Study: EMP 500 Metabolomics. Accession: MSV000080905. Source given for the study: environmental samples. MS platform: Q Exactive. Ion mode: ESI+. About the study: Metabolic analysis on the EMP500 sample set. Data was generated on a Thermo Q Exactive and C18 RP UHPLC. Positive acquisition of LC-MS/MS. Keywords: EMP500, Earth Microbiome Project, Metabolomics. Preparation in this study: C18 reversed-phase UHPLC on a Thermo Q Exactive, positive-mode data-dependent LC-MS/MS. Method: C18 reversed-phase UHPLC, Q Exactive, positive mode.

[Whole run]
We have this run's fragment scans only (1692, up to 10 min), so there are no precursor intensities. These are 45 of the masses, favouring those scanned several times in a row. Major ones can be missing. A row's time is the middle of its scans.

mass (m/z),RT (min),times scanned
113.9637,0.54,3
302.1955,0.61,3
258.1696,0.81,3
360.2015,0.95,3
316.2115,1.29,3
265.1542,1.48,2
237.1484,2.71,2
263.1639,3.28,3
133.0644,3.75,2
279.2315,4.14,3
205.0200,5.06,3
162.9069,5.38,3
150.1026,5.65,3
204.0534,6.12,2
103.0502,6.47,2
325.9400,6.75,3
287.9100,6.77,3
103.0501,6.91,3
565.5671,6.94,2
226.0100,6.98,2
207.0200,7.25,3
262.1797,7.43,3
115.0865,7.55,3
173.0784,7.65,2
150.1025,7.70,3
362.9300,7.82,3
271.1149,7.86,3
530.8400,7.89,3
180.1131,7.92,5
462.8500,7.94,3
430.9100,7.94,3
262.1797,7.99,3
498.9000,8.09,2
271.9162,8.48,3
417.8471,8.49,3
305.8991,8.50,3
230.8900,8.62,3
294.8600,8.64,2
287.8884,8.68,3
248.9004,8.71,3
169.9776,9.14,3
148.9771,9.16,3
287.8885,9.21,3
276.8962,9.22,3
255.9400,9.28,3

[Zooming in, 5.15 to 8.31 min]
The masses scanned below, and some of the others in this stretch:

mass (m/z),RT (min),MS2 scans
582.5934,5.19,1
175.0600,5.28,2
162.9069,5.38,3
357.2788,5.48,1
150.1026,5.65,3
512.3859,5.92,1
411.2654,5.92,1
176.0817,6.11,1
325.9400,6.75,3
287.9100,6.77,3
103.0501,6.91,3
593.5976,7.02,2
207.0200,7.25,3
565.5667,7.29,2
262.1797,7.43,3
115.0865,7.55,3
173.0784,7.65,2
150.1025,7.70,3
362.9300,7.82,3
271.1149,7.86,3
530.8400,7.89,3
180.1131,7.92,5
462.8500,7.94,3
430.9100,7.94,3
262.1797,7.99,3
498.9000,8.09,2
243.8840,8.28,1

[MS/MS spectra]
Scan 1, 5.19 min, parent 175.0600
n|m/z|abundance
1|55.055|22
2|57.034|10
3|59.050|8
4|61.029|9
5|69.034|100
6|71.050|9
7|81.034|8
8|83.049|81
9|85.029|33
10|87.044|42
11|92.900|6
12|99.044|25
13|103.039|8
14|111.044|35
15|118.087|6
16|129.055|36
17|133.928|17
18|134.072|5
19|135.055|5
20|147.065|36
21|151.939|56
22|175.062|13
C7H11O5+; most likely C7H10O5 as [M+H]+. No structure assigned.
Candidates, with the chance of each: O=COC1COC2C(O)COC12 as [M+H]+ (0.41) | [2-(3,4-dihydroxyoxolan-2-yl)-2-hydroxyethyl] formate, O=COCC(O)C1OCC(O)C1O as [M+H-H2O]+ (0.06) | 3,5,10,11-tetraoxatricyclo[6.2.1.02,6]undecan-7-ol, OC1C2COC(O2)C2OCOC12 as [M+H]+ (0.06) | none of these (0.47)
Fragment ions: 55.055: C4H7+ (C3H4O5 lost) | 57.034: C3H5O+ (C4H6O4 lost) | 59.050: C3H7O+ (C4H4O4 lost) | 61.029: C2H5O2+ (C5H6O3 lost) | 69.034: C4H5O+ (C3H6O4 lost) | 71.050: C4H7O+ (C3H4O4 lost) | 81.034: C5H5O+ (C2H6O4 lost) | 83.049: C5H7O+ (C2H4O4 lost) | 85.029: C4H5O2+ (C3H6O3 lost) | 87.044: C4H7O2+ (C3H4O3 lost) | 99.044: C5H7O2+ (C2H4O3 lost) | 103.039: C4H7O3+ (C3H4O2 lost) | 111.044: C6H7O2+ (CH2O2 + H2O lost) | 129.055: C6H9O3+ (CH2O2 lost) | 147.065: C6H11O4+ (CO lost) | 175.062: C7H11O5+ (precursor)

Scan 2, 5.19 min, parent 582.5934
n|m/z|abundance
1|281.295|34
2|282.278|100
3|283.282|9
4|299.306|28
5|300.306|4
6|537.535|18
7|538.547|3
[M+NH4]+ of C36H72N2O2; a weak lead is N-[2-(hexadecanoylamino)ethyl]octadecanamide, CCCCCCCCCCCCCCCCCC(=O)NCCNC(=O)CCCCCCCCCCCCCCC or something close to it.
Fragment ions: 281.295: C18H37N2+ | 282.278: C18H36NO+ | 299.306: C18H39N2O+ | 537.535: C34H69N2O2+ (C2H7N lost)

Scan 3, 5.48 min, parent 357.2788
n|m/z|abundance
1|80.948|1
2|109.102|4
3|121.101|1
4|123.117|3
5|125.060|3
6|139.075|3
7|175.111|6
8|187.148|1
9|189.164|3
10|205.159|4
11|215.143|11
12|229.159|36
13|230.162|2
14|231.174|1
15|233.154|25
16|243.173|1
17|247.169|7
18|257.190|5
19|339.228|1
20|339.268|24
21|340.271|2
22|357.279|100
Ion formula C24H37O2+; adduct and structure open.
Fragment ions: 109.102: C8H13+ | 123.117: C9H15+ | 125.060: C7H9O2+ | 139.075: C8H11O2+ | 175.111: C12H15O+ (C12H22O lost) | 189.164: C14H21+ (C10H16O2 lost) | 205.159: C14H21O+ (C10H16O lost) | 215.143: C15H19O+ (C9H18O lost) | 229.159: C16H21O+ (C8H16O lost) | 233.154: C15H21O2+ (C9H16 lost) | 247.169: C16H23O2+ (C8H14 lost) | 257.190: C18H25O+ (C6H12O lost) | 339.268: C24H35O+ (H2O lost) | 357.279: C24H37O2+ (precursor)

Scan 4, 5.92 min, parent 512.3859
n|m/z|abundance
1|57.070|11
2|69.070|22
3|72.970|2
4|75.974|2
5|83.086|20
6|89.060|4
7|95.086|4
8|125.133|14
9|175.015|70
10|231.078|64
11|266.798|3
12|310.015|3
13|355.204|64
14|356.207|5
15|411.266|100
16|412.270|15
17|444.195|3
Formula candidates: C29H55NO4P+ 0.36. Fragments with one fitting formula: 125.133 C9H17+, 83.086 C6H11+, 69.070 C5H9+, 57.070 C4H9+.

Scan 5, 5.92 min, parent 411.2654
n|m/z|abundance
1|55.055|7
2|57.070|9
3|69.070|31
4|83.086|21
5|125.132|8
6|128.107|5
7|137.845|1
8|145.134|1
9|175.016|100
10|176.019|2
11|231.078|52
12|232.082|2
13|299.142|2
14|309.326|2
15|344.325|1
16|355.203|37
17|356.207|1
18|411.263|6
Ion formula probably C23H40O4P+.
Candidates for C23H39O4P [M+H]+, with the chance of each: CCCCOP(=O)(OCCCC)Oc1ccc(C2CCC(CCC)CC2)cc1 (in silico) (0.15) | none of these (0.85)
Fragment ions: 55.055: C4H7+ | 57.070: C4H9+ | 69.070: C5H9+ | 83.086: C6H11+ | 125.132: C9H17+ | 175.016: C6H8O4P+ | 231.078: C10H16O4P+ (C13H24 lost) | 355.203: C19H32O4P+ (C4H8 lost) | 411.263: C23H40O4P+ (precursor)

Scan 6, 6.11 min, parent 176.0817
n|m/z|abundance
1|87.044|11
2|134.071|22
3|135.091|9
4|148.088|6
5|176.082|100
C9H10N3O+; most likely C9H9N3O as [M+H]+. No structure assigned.
Fragment ions: 134.071: C7H8N3+ (C2H2O lost) | 148.088: C8H10N3+ (CO lost) | 176.082: C9H10N3O+ (precursor)

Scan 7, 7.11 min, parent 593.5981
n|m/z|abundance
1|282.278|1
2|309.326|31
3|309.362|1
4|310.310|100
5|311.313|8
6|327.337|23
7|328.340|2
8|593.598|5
Ion formula C38H77N2O2+; adduct and structure open. Class: Fatty Acyls.
Fragment ions: 309.326: C20H41N2+ | 310.310: C20H40NO+ | 327.337: C20H43N2O+ | 593.598: C38H77N2O2+ (precursor)

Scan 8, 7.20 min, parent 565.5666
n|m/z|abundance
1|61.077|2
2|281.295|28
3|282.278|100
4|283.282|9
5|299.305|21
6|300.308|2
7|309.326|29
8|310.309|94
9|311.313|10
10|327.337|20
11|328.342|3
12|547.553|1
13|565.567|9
Ion formula C36H73N2O2+; adduct and structure open. Class: Fatty Acyls.
Fragment ions: 281.295: C18H37N2+ | 282.278: C18H36NO+ | 299.305: C18H39N2O+ | 309.326: C20H41N2+ | 310.309: C20H40NO+ | 327.337: C20H43N2O+ | 565.567: C36H73N2O2+ (precursor)

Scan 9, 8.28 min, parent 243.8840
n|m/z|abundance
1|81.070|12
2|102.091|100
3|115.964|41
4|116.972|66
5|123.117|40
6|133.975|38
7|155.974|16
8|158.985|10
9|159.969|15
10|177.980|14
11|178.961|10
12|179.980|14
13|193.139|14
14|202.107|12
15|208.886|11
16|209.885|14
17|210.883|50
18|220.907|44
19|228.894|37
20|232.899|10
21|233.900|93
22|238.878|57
Reads as inorganic or metal-containing ion.

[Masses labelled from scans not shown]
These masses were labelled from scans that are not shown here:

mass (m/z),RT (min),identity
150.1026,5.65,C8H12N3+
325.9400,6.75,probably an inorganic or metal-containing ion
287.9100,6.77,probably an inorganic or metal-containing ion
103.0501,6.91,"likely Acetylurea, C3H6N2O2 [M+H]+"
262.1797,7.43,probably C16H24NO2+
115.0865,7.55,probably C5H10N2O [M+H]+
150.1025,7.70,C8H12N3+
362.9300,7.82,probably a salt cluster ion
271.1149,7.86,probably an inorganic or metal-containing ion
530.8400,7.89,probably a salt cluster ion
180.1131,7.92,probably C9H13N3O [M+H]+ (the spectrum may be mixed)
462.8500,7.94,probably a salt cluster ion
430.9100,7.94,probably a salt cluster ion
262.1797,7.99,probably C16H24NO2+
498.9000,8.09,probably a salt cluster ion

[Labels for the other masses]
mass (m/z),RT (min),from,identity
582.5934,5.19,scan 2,"tentatively N-[2-(hexadecanoylamino)ethyl]octadecanamide or an isomer, C36H72N2O2 [M+NH4]+, usually a lab contaminant"
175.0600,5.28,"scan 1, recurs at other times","probably C7H10O5 [M+H]+ (perhaps background, or a peak's tail)"
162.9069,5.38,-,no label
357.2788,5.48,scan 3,C24H37O2+
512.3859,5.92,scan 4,no label
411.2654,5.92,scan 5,tentatively C23H40O4P+
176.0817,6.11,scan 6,probably C9H9N3O [M+H]+
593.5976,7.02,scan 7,C38H77N2O2+
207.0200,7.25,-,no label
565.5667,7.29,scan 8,C36H73N2O2+
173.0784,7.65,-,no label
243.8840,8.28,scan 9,probably an inorganic or metal-containing ion